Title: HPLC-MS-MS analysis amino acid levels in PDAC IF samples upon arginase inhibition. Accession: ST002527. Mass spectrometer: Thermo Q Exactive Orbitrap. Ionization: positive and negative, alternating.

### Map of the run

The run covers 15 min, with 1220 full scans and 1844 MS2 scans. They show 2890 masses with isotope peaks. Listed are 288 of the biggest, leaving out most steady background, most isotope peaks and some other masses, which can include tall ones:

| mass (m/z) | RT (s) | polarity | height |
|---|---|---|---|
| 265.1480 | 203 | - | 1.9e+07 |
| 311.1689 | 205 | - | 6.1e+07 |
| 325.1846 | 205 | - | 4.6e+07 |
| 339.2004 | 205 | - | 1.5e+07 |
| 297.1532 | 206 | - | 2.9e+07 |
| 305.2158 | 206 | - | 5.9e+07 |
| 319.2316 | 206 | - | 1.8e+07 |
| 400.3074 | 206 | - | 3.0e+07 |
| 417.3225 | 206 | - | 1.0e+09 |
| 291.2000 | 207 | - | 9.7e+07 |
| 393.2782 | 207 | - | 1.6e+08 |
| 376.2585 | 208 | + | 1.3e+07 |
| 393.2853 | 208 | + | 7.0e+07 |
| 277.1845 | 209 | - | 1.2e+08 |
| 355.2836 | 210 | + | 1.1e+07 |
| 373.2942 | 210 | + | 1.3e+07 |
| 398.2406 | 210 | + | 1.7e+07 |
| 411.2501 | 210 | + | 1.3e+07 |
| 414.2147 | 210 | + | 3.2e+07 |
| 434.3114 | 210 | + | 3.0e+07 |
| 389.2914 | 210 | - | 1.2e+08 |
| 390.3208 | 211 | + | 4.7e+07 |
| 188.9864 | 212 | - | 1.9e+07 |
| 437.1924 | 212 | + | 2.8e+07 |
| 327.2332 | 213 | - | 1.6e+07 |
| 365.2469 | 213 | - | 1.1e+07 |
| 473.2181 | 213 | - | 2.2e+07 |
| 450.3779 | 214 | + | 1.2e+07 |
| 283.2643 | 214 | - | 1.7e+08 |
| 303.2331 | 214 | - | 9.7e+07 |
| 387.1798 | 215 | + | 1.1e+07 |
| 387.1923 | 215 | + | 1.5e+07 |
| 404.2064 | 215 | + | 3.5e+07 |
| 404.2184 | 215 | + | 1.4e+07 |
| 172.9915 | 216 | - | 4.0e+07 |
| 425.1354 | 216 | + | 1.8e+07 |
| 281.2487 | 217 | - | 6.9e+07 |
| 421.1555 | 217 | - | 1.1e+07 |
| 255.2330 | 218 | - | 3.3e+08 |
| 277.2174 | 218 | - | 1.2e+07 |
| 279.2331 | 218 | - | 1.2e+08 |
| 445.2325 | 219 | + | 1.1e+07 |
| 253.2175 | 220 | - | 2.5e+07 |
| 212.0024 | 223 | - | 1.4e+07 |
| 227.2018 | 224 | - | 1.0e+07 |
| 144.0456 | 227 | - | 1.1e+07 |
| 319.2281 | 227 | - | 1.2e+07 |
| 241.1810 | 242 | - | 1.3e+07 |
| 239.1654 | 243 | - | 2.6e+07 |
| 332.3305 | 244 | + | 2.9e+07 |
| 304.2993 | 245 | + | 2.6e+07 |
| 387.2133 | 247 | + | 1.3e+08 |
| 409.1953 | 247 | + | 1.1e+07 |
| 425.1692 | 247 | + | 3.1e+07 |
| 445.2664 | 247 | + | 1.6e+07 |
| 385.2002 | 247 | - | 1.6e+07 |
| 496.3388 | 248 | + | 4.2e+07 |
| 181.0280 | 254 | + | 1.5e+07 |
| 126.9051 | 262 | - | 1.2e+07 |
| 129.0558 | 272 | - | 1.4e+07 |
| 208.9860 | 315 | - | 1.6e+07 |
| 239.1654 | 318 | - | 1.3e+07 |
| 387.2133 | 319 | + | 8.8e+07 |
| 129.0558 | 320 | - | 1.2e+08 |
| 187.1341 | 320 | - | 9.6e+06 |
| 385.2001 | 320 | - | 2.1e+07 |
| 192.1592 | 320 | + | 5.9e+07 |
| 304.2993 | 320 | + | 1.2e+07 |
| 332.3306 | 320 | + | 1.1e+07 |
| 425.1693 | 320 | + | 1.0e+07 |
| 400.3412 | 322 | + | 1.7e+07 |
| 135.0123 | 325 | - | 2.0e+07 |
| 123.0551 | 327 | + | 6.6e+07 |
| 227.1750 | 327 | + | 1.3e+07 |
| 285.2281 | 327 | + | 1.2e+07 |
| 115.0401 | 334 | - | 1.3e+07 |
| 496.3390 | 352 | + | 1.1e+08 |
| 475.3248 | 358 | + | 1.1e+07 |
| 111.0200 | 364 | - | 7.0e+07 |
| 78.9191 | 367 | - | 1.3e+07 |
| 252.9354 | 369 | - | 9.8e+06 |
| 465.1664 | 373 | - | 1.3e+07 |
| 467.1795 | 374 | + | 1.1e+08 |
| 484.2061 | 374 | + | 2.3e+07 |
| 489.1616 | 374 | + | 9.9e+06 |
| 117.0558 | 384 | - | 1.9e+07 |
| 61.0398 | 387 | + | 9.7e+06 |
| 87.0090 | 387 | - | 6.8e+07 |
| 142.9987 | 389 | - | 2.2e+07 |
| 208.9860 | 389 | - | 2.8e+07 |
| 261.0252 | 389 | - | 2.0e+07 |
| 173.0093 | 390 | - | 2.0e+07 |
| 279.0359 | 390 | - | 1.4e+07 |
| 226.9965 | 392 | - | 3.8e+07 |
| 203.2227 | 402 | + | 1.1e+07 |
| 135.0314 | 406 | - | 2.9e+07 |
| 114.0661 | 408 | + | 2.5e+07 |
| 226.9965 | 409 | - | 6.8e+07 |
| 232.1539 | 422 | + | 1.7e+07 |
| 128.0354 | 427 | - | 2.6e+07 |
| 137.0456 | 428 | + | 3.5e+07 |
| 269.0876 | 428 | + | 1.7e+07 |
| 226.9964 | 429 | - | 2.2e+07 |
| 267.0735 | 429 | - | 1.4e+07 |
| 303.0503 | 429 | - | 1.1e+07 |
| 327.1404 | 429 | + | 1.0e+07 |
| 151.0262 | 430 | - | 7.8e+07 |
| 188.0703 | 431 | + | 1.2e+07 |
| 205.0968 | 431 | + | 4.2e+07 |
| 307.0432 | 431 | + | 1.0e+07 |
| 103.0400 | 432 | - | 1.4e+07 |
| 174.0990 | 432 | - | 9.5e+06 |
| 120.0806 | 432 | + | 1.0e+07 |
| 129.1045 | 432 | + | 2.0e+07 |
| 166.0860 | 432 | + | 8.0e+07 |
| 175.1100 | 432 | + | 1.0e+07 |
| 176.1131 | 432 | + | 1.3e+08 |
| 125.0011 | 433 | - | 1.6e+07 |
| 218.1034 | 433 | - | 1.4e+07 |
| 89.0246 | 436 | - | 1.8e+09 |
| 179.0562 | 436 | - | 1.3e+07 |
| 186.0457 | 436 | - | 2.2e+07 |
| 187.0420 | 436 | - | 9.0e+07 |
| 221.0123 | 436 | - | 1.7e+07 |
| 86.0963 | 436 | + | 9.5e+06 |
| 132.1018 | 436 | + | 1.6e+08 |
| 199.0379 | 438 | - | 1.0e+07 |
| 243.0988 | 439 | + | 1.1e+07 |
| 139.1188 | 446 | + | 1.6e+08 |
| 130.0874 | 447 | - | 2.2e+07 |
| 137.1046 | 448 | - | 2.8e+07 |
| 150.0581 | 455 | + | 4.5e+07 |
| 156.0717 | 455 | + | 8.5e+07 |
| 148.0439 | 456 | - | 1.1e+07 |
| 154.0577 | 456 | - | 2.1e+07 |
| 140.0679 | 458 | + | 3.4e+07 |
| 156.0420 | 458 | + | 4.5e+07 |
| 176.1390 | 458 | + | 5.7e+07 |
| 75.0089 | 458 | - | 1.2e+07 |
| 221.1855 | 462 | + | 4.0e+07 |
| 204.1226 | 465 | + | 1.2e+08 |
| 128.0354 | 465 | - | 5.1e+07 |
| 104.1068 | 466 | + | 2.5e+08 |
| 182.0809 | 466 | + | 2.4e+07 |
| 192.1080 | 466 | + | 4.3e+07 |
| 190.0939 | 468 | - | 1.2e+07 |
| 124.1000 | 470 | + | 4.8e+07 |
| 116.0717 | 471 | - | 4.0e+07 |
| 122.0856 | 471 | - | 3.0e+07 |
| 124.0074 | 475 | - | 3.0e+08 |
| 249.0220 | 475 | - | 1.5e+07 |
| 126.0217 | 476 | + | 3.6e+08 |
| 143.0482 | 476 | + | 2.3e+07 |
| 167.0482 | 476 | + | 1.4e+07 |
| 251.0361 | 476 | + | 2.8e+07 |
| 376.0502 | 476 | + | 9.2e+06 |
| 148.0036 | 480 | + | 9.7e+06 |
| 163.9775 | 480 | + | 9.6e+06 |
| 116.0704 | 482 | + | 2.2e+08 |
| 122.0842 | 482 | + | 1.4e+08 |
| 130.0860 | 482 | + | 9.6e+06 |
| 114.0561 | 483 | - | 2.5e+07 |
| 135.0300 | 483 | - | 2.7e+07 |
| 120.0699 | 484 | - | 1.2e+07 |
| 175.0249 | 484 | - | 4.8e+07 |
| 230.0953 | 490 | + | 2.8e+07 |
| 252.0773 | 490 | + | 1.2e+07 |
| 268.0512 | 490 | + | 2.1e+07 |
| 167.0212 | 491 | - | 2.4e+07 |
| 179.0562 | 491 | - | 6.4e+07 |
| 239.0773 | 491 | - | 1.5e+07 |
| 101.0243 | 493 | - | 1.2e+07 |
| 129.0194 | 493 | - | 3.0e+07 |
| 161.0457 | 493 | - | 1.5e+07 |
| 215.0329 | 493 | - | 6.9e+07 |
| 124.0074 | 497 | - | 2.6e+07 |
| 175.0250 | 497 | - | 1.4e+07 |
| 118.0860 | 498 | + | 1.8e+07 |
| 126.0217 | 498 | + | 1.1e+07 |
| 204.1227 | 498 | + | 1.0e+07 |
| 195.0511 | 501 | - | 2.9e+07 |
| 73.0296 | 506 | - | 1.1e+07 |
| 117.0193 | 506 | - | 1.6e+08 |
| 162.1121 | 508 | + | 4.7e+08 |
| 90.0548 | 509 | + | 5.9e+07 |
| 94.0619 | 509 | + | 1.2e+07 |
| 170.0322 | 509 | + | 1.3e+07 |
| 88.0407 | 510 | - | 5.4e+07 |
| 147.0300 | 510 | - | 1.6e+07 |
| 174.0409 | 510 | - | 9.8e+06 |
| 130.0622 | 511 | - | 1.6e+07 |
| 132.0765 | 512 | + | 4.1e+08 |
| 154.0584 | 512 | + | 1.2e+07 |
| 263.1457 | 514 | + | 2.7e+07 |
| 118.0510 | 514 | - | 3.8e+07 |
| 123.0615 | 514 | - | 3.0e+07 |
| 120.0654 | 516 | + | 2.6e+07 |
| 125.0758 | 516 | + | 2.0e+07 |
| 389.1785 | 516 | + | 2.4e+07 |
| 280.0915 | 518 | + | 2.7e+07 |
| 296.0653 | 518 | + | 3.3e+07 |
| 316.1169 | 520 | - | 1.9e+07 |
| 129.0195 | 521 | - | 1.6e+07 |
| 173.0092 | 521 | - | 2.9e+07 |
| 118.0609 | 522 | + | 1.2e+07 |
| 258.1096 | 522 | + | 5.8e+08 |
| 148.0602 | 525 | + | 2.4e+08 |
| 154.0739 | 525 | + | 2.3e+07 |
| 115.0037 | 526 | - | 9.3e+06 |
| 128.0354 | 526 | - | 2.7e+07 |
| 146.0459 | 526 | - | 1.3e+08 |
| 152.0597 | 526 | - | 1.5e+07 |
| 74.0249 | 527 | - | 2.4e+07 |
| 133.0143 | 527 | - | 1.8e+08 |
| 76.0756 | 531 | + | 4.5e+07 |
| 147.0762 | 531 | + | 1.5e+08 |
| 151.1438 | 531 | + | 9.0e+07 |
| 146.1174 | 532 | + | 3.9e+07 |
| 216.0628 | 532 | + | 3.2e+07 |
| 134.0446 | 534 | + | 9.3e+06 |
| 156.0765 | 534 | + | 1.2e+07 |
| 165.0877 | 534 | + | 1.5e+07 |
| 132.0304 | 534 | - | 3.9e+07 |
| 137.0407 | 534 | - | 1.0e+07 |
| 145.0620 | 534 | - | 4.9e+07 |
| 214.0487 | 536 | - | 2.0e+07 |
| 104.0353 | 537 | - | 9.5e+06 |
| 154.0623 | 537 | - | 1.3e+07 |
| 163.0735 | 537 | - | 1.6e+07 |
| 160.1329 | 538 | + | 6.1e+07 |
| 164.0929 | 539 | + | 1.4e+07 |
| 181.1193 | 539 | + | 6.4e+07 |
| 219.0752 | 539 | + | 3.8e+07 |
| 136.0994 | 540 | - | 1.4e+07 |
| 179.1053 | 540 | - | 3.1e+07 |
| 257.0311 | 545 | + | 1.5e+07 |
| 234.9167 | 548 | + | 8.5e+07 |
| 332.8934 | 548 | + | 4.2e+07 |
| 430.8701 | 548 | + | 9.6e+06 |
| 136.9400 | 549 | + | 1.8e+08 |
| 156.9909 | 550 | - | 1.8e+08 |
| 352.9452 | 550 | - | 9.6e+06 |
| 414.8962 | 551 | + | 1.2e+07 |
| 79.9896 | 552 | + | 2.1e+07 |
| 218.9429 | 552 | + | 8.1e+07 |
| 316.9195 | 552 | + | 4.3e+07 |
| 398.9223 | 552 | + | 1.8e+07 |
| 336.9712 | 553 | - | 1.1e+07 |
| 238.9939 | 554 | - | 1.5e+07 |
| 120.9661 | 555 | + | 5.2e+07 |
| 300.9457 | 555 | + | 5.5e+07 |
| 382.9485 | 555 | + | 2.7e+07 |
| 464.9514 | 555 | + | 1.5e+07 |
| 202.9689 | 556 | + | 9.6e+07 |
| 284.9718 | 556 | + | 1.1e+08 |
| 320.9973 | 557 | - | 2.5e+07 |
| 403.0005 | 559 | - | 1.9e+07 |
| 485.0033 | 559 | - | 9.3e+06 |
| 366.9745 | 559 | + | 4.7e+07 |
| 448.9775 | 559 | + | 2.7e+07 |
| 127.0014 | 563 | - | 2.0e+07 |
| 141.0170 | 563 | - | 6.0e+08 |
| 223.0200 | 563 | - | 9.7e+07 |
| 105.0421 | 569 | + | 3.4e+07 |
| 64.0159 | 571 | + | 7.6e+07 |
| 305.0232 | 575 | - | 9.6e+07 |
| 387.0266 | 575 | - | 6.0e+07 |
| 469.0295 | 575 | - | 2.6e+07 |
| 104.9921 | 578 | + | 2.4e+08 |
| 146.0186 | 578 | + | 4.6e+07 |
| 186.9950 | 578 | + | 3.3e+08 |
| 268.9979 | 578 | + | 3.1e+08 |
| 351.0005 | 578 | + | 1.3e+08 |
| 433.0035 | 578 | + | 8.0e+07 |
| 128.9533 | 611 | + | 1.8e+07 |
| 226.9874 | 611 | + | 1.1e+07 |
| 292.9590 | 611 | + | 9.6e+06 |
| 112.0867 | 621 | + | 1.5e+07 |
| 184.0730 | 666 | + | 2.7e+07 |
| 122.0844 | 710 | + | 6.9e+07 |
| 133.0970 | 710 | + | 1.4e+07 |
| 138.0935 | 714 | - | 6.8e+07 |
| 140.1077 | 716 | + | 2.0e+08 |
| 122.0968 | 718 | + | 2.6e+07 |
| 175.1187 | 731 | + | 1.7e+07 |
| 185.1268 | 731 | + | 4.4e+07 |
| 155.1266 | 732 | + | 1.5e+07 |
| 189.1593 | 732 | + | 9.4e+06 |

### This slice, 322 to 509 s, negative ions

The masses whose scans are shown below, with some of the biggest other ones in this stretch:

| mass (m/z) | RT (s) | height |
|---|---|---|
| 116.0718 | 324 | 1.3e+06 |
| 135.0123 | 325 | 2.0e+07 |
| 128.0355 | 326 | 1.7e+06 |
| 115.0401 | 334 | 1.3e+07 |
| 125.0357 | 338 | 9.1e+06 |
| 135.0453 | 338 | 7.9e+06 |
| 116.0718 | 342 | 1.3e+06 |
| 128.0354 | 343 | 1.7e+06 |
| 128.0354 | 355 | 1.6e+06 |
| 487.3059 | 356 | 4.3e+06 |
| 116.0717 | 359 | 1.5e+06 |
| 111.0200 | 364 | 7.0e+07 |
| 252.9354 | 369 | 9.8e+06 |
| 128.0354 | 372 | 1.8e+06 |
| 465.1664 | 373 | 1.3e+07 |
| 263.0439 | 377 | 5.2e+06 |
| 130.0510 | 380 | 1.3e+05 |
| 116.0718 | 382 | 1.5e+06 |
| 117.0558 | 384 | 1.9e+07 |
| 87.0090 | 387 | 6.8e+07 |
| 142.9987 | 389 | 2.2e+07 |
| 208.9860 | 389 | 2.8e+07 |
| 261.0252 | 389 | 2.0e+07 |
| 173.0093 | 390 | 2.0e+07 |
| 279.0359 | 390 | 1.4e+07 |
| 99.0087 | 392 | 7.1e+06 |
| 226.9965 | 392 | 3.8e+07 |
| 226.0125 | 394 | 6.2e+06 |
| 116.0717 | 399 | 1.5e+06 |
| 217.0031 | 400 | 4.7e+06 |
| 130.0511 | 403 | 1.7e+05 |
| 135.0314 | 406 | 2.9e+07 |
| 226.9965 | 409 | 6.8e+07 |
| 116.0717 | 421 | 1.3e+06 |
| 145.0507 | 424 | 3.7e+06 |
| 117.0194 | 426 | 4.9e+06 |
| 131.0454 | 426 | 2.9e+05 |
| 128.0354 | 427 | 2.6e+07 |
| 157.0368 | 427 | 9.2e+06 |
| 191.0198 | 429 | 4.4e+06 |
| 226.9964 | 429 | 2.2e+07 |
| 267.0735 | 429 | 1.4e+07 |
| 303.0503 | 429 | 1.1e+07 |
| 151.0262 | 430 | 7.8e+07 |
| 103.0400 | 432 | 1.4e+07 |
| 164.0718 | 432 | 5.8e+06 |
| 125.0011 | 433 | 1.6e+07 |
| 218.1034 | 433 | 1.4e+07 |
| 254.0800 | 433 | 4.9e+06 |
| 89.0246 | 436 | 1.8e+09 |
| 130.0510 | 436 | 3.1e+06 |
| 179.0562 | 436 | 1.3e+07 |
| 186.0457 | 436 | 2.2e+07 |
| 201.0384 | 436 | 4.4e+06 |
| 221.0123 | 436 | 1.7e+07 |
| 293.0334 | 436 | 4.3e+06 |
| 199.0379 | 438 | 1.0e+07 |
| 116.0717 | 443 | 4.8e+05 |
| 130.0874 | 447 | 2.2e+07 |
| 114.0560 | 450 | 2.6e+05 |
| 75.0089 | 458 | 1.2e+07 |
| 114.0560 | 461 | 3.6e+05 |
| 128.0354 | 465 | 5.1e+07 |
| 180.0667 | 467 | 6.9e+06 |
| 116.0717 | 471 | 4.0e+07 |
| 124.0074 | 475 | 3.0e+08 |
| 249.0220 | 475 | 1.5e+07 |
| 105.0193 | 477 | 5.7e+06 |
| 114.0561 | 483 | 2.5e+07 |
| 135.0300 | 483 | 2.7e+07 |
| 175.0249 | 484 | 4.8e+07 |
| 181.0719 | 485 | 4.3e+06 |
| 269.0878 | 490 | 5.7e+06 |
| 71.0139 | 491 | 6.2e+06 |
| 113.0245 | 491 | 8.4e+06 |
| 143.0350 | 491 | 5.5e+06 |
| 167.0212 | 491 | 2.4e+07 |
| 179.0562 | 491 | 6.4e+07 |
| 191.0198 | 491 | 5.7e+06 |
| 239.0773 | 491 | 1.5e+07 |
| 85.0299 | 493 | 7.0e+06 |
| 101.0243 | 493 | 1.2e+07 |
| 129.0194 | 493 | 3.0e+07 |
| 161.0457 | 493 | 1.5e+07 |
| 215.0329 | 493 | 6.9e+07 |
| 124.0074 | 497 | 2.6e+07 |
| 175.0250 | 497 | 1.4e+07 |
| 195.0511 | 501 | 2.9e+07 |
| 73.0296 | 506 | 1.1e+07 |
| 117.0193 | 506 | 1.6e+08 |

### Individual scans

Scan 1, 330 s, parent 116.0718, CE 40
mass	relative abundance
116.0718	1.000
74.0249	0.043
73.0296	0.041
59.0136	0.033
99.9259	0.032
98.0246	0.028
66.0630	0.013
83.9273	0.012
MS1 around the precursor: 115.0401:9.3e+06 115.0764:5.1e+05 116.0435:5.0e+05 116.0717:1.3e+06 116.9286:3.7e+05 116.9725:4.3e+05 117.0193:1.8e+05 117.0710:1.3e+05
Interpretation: The ion is C5H10NO2-. Likely class: Carboxylic acids and derivatives.
Annotated peaks:
- 116.0718: precursor
- 74.0249: C2H4NO2- loss of C3H6
- 73.0296: C3H5O2- loss of C2H5N
- 59.0136: C2H3O2- loss of C3H7N

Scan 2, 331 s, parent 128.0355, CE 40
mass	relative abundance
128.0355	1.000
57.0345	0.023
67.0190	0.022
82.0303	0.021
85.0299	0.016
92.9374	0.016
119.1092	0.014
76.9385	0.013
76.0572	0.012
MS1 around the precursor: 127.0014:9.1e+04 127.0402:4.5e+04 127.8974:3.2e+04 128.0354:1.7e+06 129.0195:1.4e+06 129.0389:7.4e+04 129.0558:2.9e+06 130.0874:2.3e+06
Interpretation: The ion is C5H6NO3-.
Annotated peaks:
- 128.0355: precursor
- 85.0299: C4H5O2- loss of HNCO
- 82.0303: C4H4NO- loss of CH2O2
- 67.0190: C4H3O- loss of CH3NO2
- 57.0345: C3H5O- loss of C2HNO2

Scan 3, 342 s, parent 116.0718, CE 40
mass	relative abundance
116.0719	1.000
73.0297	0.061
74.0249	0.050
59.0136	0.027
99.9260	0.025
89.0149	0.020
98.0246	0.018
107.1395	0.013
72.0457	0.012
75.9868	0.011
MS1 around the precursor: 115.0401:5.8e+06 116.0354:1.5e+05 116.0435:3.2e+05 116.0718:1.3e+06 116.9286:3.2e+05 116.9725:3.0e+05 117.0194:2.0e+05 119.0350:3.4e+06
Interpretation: The ion is C5H10NO2-. Likely class: Carboxylic acids and derivatives.
Annotated peaks:
- 116.0719: precursor
- 74.0249: C2H4NO2- loss of C3H6
- 73.0297: C3H5O2- loss of C2H5N
- 72.0457: C3H6NO- loss of C2H4O
- 59.0136: C2H3O2- loss of C3H7N

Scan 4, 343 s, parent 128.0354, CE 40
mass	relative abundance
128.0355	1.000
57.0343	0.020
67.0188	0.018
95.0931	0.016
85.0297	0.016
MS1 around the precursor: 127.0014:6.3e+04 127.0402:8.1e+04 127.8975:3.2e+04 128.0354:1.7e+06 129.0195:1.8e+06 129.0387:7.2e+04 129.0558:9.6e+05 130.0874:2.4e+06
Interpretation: The ion is C5H6NO3-.
Annotated peaks:
- 128.0355: precursor
- 85.0297: C4H5O2- loss of HNCO
- 67.0188: C4H3O- loss of CH3NO2
- 57.0343: C3H5O- loss of C2HNO2

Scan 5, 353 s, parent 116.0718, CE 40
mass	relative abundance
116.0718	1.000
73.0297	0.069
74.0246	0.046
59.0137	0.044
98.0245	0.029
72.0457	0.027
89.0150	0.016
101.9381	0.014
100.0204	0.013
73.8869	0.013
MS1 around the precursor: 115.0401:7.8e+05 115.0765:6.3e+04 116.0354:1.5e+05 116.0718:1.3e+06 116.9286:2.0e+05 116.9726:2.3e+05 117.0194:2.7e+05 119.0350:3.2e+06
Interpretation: The ion is C5H10NO2-. Likely class: Carboxylic acids and derivatives.
Annotated peaks:
- 116.0718: precursor
- 74.0246: C2H4NO2- loss of C3H6
- 73.0297: C3H5O2- loss of C2H5N
- 72.0457: C3H6NO- loss of C2H4O
- 59.0137: C2H3O2- loss of C3H7N

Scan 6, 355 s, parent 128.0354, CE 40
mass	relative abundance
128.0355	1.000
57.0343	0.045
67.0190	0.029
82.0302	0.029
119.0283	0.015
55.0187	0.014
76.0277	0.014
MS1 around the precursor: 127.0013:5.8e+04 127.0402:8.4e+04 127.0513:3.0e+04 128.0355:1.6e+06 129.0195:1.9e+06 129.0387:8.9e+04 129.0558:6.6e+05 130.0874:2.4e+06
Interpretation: The ion is C5H6NO3-. Likely class: Carboxylic acids and derivatives.
Annotated peaks:
- 128.0355: precursor
- 82.0302: C4H4NO- loss of CH2O2
- 67.0190: C4H3O- loss of CH3NO2
- 57.0343: C3H5O- loss of C2HNO2
- 55.0187: C3H3O- loss of C2H3NO2

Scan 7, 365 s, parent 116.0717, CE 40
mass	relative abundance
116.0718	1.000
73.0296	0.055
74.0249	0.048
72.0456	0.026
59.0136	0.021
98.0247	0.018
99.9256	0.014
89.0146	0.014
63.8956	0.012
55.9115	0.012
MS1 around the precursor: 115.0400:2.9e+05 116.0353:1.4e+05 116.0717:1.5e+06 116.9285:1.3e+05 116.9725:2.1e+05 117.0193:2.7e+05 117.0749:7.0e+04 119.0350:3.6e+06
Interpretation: The ion is C5H10NO2-. Likely class: Carboxylic acids and derivatives.
Annotated peaks:
- 116.0718: precursor
- 74.0249: C2H4NO2- loss of C3H6
- 73.0296: C3H5O2- loss of C2H5N
- 72.0456: C3H6NO- loss of C2H4O
- 59.0136: C2H3O2- loss of C3H7N

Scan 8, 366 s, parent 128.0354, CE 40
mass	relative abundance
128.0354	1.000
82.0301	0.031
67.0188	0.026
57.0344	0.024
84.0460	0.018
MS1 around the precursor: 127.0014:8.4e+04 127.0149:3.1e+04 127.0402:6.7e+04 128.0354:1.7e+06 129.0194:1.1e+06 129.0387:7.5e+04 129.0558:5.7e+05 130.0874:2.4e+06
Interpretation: The ion is C5H6NO3-. Likely class: Carboxylic acids and derivatives.
Annotated peaks:
- 128.0354: precursor
- 84.0460: C4H6NO- loss of CO2
- 82.0301: C4H4NO- loss of CH2O2
- 67.0188: C4H3O- loss of CH3NO2
- 57.0344: C3H5O- loss of C2HNO2

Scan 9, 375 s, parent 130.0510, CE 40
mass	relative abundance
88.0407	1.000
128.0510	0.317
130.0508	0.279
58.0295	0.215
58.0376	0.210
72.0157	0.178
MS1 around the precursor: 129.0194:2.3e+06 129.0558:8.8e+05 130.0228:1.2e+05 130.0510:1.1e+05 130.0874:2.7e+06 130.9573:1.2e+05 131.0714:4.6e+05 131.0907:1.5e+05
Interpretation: The ion is C5H8NO3-. Likely class: Carboxylic acids and derivatives.
Annotated peaks:
- 130.0508: precursor
- 88.0407: C3H6NO2- loss of C2H2O
- 58.0295: C2H4NO- loss of C3H4O2

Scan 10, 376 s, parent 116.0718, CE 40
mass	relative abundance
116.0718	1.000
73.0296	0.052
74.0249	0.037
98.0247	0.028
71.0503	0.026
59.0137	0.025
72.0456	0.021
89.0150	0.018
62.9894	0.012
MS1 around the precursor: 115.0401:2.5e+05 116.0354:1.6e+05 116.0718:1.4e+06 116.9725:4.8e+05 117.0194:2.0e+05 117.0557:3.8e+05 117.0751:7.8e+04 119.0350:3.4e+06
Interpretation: The ion is C5H10NO2-. Likely class: Carboxylic acids and derivatives.
Annotated peaks:
- 116.0718: precursor
- 74.0249: C2H4NO2- loss of C3H6
- 73.0296: C3H5O2- loss of C2H5N
- 72.0456: C3H6NO- loss of C2H4O
- 71.0503: C4H7O- loss of CH3NO
- 59.0137: C2H3O2- loss of C3H7N

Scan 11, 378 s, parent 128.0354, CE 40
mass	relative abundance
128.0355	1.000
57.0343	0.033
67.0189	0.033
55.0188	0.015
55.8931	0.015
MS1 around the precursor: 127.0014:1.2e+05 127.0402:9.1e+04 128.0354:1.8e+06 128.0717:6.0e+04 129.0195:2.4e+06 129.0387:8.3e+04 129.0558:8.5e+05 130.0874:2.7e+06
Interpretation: The ion is C5H6NO3-.
Annotated peaks:
- 128.0355: precursor
- 67.0189: C4H3O- loss of CH3NO2
- 57.0343: C3H5O- loss of C2HNO2
- 55.0188: C3H3O- loss of C2H3NO2

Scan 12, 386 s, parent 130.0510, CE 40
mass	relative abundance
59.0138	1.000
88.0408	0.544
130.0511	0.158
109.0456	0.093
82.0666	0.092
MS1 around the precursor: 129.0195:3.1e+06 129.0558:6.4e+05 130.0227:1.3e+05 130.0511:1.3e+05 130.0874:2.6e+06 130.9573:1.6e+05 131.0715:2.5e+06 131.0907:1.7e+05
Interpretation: The ion is C5H8NO3-.
Annotated peaks:
- 130.0511: precursor
- 88.0408: C3H6NO2- loss of C2H2O
- 59.0138: C2H3O2- loss of C3H5NO

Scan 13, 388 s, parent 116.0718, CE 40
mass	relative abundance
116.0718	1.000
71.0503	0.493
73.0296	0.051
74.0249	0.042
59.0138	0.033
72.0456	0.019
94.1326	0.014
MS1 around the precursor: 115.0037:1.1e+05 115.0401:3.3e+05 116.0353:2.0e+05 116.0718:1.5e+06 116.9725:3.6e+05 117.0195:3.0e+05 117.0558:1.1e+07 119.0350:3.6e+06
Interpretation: The ion is C5H10NO2-.
Annotated peaks:
- 116.0718: precursor
- 74.0249: C2H4NO2- loss of C3H6
- 73.0296: C3H5O2- loss of C2H5N
- 71.0503: C4H7O- loss of CH3NO
- 59.0138: C2H3O2- loss of C3H7N

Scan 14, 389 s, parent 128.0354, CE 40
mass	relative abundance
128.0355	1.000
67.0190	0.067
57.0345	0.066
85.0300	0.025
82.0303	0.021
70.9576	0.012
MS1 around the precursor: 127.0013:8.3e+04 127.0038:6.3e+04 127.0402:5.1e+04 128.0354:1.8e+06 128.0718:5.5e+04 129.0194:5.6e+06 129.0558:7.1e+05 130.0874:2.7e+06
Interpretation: The ion is C5H6NO3-.
Annotated peaks:
- 128.0355: precursor
- 85.0300: C4H5O2- loss of HNCO
- 82.0303: C4H4NO- loss of CH2O2
- 67.0190: C4H3O- loss of CH3NO2
- 57.0345: C3H5O- loss of C2HNO2

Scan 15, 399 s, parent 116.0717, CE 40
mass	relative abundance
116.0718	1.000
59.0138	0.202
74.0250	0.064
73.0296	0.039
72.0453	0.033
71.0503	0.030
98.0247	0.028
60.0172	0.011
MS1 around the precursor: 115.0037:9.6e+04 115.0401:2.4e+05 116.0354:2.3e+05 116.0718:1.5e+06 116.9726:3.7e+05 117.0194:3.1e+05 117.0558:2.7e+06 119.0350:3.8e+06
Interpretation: The ion is C5H10NO2-. Likely class: Carboxylic acids and derivatives.
Annotated peaks:
- 116.0718: precursor
- 74.0250: C2H4NO2- loss of C3H6
- 73.0296: C3H5O2- loss of C2H5N
- 72.0453: C3H6NO- loss of C2H4O
- 71.0503: C4H7O- loss of CH3NO
- 59.0138: C2H3O2- loss of C3H7N

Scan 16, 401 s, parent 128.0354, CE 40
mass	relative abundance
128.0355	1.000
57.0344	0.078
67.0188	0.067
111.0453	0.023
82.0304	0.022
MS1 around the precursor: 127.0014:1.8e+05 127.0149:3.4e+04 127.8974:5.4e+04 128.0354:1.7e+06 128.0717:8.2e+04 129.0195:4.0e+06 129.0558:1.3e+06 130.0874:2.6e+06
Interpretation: The ion is C5H6NO3-.
Annotated peaks:
- 128.0355: precursor
- 82.0304: C4H4NO- loss of CH2O2
- 67.0188: C4H3O- loss of CH3NO2
- 57.0344: C3H5O- loss of C2HNO2

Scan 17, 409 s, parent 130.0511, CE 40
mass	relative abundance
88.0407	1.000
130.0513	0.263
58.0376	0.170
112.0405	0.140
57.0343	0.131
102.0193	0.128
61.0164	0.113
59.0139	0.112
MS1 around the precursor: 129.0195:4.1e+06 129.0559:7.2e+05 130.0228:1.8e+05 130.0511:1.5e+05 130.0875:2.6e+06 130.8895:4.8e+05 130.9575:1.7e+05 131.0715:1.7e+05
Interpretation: The ion is C5H8NO3-.
Annotated peaks:
- 130.0513: precursor
- 112.0405: C5H6NO2- loss of H2O
- 102.0193: C3H4NO3- loss of C2H4
- 88.0407: C3H6NO2- loss of C2H2O
- 59.0139: C2H3O2- loss of C3H5NO
- 57.0343: C3H5O- loss of C2H3NO2

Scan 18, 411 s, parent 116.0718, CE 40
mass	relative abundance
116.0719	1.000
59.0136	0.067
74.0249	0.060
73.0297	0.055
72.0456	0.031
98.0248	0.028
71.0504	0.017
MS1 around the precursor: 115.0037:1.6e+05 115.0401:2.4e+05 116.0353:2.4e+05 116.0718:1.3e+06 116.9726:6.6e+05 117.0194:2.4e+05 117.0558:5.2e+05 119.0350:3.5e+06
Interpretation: The ion is C5H10NO2-. Likely class: Carboxylic acids and derivatives.
Annotated peaks:
- 116.0719: precursor
- 74.0249: C2H4NO2- loss of C3H6
- 73.0297: C3H5O2- loss of C2H5N
- 72.0456: C3H6NO- loss of C2H4O
- 71.0504: C4H7O- loss of CH3NO
- 59.0136: C2H3O2- loss of C3H7N

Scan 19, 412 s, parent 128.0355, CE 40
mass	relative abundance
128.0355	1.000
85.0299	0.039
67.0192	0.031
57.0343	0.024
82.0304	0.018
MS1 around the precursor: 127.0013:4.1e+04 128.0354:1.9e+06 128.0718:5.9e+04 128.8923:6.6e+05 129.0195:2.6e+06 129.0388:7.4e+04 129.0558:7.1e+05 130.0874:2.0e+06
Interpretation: The ion is C5H6NO3-.
Annotated peaks:
- 128.0355: precursor
- 85.0299: C4H5O2- loss of HNCO
- 82.0304: C4H4NO- loss of CH2O2
- 67.0192: C4H3O- loss of CH3NO2
- 57.0343: C3H5O- loss of C2HNO2

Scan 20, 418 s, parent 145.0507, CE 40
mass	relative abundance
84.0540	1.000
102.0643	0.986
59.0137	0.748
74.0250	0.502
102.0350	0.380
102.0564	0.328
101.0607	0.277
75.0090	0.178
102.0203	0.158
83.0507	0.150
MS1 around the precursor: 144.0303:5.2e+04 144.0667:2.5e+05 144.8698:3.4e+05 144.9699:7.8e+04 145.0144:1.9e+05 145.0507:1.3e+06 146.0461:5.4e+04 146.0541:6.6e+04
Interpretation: The ion is C6H9O4-. This scan alone may not settle the call. Some main peaks are unassigned, so the spectrum may be mixed.

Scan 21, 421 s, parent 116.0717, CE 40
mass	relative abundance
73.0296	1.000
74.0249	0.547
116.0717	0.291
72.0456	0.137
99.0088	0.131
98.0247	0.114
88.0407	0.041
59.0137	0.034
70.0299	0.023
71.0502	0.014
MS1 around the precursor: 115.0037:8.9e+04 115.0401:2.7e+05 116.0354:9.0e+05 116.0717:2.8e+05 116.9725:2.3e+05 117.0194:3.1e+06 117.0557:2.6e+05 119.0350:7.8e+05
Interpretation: The ion is C5H10NO2-.
Annotated peaks:
- 116.0717: precursor
- 88.0407: C3H6NO2- loss of C2H4
- 74.0249: C2H4NO2- loss of C3H6
- 73.0296: C3H5O2- loss of C2H5N
- 72.0456: C3H6NO- loss of C2H4O

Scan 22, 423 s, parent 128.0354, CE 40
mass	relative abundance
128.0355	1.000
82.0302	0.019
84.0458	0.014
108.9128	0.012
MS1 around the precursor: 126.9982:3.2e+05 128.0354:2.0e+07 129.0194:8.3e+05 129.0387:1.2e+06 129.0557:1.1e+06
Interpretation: The ion is C5H6NO3-.
Annotated peaks:
- 128.0355: precursor
- 84.0458: C4H6NO- loss of CO2
- 82.0302: C4H4NO- loss of CH2O2

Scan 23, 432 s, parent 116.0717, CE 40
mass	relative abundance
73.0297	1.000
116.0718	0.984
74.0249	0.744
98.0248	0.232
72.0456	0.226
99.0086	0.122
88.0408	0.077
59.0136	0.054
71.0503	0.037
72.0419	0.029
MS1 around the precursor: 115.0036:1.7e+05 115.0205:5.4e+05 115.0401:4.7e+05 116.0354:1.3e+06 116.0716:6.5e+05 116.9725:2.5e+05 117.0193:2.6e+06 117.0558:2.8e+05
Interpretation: The ion is C5H10NO2-.
Annotated peaks:
- 116.0718: precursor
- 88.0408: C3H6NO2- loss of C2H4
- 74.0249: C2H4NO2- loss of C3H6
- 73.0297: C3H5O2- loss of C2H5N
- 72.0456: C3H6NO- loss of C2H4O
- 59.0136: C2H3O2- loss of C3H7N

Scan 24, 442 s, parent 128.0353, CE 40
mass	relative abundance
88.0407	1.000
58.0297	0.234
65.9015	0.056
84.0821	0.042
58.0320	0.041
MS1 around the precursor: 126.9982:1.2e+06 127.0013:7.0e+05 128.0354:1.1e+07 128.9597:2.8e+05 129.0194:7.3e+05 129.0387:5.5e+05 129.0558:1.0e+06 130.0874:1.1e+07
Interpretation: The ion is C5H6NO3-.
Annotated peaks:
- 58.0297: C2H4NO- loss of C3H2O2

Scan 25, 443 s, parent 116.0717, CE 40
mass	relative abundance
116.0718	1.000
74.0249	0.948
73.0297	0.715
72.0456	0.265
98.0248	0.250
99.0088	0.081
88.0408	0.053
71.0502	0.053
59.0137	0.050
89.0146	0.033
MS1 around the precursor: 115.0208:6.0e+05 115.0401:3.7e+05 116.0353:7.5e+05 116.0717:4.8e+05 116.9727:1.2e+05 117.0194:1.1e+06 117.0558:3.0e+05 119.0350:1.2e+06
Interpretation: The ion is C5H10NO2-. Likely class: Carboxylic acids and derivatives.
Annotated peaks:
- 116.0718: precursor
- 88.0408: C3H6NO2- loss of C2H4
- 74.0249: C2H4NO2- loss of C3H6
- 73.0297: C3H5O2- loss of C2H5N
- 72.0456: C3H6NO- loss of C2H4O
- 71.0502: C4H7O- loss of CH3NO
- 59.0137: C2H3O2- loss of C3H7N

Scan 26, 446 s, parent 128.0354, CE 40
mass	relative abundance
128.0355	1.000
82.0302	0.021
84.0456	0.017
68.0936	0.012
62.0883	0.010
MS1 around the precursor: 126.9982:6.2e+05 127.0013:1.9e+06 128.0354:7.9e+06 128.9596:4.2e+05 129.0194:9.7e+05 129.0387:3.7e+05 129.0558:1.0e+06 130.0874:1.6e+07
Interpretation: The ion is C5H6NO3-.
Annotated peaks:
- 128.0355: precursor
- 84.0456: C4H6NO- loss of CO2
- 82.0302: C4H4NO- loss of CH2O2

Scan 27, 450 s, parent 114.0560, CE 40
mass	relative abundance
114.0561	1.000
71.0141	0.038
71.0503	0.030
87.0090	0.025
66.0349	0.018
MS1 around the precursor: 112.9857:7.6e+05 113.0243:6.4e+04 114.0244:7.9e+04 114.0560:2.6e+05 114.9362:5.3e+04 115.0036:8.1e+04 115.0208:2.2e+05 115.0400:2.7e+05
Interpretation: Ion C5H8NO2-, likely [M-H]- of C5H9NO2; structure open.
Candidates for C5H9NO2 [M-H]-, with the chance of each:
- Proline, O=C(O)C1CCCN1 (44%)
- 4-methylazetidine-2-carboxylic acid, CC1CC(C(=O)O)N1 (11%)
- 3-aminocyclobutane-1-carboxylic acid, NC1CC(C(=O)O)C1 (8%)
- 1-methylazetidine-2-carboxylic acid, CN1CCC1C(=O)O (5%)
- 2-(ethenylamino)propanoic acid, C=CNC(C)C(=O)O (3%)
- something else (29%)
Annotated peaks:
- 114.0561: precursor
- 71.0503: C4H7O- loss of HNCO
- 71.0141: C3H3O2- loss of C2H5N
- 66.0349: C4H4N- loss of CH4O2

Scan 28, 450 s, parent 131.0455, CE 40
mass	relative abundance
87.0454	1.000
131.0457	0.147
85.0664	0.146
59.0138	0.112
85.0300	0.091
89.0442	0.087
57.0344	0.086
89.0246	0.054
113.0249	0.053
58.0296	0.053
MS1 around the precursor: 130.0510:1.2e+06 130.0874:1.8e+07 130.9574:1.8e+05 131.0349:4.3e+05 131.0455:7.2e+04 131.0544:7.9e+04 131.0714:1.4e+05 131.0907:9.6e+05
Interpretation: Small ions: 89.0246 C3H5O3-, 87.0454 C4H7O2-, 85.0300 C4H5O2-, 59.0138 C2H3O2-, 58.0296 C2H4NO-, 57.0344 C3H5O-. No confident formula. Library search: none. The spectrum may be mixed.

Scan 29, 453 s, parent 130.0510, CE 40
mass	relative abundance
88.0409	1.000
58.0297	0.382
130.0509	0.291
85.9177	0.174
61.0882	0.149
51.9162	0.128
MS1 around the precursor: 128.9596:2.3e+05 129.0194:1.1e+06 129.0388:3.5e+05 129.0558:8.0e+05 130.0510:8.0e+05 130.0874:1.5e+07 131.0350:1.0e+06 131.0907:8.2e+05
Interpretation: The ion is C5H8NO3-.
Annotated peaks:
- 130.0509: precursor
- 88.0409: C3H6NO2- loss of C2H2O
- 58.0297: C2H4NO- loss of C3H4O2

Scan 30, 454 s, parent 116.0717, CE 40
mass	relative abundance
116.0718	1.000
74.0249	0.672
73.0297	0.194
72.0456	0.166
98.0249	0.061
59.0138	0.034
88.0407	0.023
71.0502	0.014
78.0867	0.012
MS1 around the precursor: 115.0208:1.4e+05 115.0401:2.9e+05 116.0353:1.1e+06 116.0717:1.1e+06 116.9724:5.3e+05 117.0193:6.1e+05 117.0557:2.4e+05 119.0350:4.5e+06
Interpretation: The ion is C5H10NO2-. Likely class: Carboxylic acids and derivatives.
Annotated peaks:
- 116.0718: precursor
- 74.0249: C2H4NO2- loss of C3H6
- 73.0297: C3H5O2- loss of C2H5N
- 72.0456: C3H6NO- loss of C2H4O
- 59.0138: C2H3O2- loss of C3H7N

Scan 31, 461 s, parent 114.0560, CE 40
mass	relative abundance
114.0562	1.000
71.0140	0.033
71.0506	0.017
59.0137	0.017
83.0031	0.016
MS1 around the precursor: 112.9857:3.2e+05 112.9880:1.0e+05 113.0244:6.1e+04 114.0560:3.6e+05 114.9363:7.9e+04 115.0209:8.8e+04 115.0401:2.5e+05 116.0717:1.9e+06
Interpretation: The ion is C5H8NO2-.
Annotated peaks:
- 114.0562: precursor
- 71.0506: C4H7O- loss of HNCO
- 71.0140: C3H3O2- loss of C2H5N
- 59.0137: C2H3O2- loss of C3H5N

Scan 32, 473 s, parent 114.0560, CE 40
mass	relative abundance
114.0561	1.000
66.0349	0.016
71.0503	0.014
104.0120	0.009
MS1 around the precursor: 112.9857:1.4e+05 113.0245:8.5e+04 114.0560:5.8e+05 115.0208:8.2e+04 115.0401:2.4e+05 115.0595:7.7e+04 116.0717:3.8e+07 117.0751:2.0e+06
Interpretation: The ion is C5H8NO2-.
Annotated peaks:
- 114.0561: precursor
- 71.0503: C4H7O- loss of HNCO
- 66.0349: C4H4N- loss of CH4O2

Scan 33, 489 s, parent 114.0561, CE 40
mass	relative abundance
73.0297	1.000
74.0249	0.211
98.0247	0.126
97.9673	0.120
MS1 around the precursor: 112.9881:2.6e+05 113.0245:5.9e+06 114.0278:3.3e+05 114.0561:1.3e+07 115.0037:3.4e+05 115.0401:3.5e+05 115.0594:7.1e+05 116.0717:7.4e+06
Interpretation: The ion is C5H8NO2-.
Annotated peaks:
- 98.0247: C4H4NO2- loss of CH4
- 74.0249: C2H4NO2- loss of C3H4
- 73.0297: C3H5O2- loss of C2H3N

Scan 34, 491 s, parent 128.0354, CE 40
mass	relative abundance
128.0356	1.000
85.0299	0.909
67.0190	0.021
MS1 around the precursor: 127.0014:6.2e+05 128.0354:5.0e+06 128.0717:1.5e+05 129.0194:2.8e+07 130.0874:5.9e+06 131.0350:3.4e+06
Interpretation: The ion is C5H6NO3-.
Annotated peaks:
- 128.0356: precursor
- 85.0299: C4H5O2- loss of HNCO

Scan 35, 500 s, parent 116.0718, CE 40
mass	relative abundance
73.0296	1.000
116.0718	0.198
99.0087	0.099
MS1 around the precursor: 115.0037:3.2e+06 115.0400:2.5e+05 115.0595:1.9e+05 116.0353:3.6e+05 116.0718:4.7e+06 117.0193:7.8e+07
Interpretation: The ion is C5H10NO2-.
Annotated peaks:
- 116.0718: precursor
- 73.0296: C3H5O2- loss of C2H5N

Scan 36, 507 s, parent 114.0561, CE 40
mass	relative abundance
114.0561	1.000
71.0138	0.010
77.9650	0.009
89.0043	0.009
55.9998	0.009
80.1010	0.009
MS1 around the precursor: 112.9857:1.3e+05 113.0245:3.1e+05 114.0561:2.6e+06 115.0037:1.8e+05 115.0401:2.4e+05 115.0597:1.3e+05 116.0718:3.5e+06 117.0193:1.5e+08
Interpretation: The ion is C5H8NO2-. This scan alone may not settle the call.

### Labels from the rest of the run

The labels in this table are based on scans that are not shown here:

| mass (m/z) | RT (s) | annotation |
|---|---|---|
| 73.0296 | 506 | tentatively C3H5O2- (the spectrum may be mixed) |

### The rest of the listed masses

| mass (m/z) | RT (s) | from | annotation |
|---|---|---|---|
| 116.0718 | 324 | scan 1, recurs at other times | C5H10NO2- (perhaps background, or a peak's tail) |
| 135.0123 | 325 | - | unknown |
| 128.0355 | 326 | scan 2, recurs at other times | C5H6NO3- (perhaps background, or a peak's tail) |
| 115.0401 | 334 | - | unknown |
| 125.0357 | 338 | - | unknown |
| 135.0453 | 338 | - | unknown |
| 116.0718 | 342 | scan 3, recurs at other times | C5H10NO2- (perhaps background, or a peak's tail) |
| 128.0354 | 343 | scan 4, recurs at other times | C5H6NO3- (perhaps background, or a peak's tail) |
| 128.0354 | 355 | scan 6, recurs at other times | C5H6NO3- (perhaps background, or a peak's tail) |
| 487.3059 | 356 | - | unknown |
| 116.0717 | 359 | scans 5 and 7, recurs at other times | C5H10NO2- (perhaps background, or a peak's tail) |
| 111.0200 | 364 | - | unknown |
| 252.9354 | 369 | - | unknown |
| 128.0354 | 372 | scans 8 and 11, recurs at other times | C5H6NO3- (perhaps background, or a peak's tail) |
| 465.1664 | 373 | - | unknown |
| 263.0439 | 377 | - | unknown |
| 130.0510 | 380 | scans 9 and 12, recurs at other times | C5H8NO3- (perhaps background, or a peak's tail) |
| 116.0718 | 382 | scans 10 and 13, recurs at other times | C5H10NO2- (perhaps background, or a peak's tail) |
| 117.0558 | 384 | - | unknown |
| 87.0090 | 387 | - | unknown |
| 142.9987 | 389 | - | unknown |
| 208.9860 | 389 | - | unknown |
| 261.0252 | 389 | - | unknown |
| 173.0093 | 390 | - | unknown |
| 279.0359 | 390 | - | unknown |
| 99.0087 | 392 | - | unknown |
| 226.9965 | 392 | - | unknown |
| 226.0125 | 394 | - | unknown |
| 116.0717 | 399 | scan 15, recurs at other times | C5H10NO2- (perhaps background, or a peak's tail) |
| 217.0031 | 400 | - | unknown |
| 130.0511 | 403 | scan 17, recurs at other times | C5H8NO3- (perhaps background, or a peak's tail) |
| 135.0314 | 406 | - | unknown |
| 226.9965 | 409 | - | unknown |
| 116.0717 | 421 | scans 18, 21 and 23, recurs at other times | C5H10NO2- (perhaps background, or a peak's tail) |
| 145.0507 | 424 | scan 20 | probably C6H9O4- (the spectrum may be mixed) |
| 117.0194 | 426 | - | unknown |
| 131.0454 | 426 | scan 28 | unknown |
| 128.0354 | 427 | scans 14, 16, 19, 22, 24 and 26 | C5H6NO3- |
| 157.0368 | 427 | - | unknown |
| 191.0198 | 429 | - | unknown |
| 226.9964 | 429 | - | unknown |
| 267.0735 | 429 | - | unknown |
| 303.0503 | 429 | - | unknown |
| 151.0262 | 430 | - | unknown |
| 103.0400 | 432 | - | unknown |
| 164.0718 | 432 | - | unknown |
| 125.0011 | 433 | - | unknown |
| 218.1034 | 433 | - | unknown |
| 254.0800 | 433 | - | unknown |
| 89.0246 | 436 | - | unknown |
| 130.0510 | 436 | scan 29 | C5H8NO3- |
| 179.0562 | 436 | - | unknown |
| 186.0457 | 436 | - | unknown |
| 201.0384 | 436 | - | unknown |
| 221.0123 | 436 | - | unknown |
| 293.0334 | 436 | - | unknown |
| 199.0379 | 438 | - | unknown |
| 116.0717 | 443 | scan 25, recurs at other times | C5H10NO2- (perhaps background, or a peak's tail) |
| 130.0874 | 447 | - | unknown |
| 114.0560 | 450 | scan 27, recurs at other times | probably C5H9NO2 [M-H]- (perhaps background, or a peak's tail) |
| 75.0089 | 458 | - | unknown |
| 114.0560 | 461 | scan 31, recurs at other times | C5H8NO2- (perhaps background, or a peak's tail) |
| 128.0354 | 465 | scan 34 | C5H6NO3- |
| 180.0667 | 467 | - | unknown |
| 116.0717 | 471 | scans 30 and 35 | C5H10NO2- |
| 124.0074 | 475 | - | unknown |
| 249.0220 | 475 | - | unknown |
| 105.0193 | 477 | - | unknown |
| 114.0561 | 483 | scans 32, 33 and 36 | C5H8NO2- |
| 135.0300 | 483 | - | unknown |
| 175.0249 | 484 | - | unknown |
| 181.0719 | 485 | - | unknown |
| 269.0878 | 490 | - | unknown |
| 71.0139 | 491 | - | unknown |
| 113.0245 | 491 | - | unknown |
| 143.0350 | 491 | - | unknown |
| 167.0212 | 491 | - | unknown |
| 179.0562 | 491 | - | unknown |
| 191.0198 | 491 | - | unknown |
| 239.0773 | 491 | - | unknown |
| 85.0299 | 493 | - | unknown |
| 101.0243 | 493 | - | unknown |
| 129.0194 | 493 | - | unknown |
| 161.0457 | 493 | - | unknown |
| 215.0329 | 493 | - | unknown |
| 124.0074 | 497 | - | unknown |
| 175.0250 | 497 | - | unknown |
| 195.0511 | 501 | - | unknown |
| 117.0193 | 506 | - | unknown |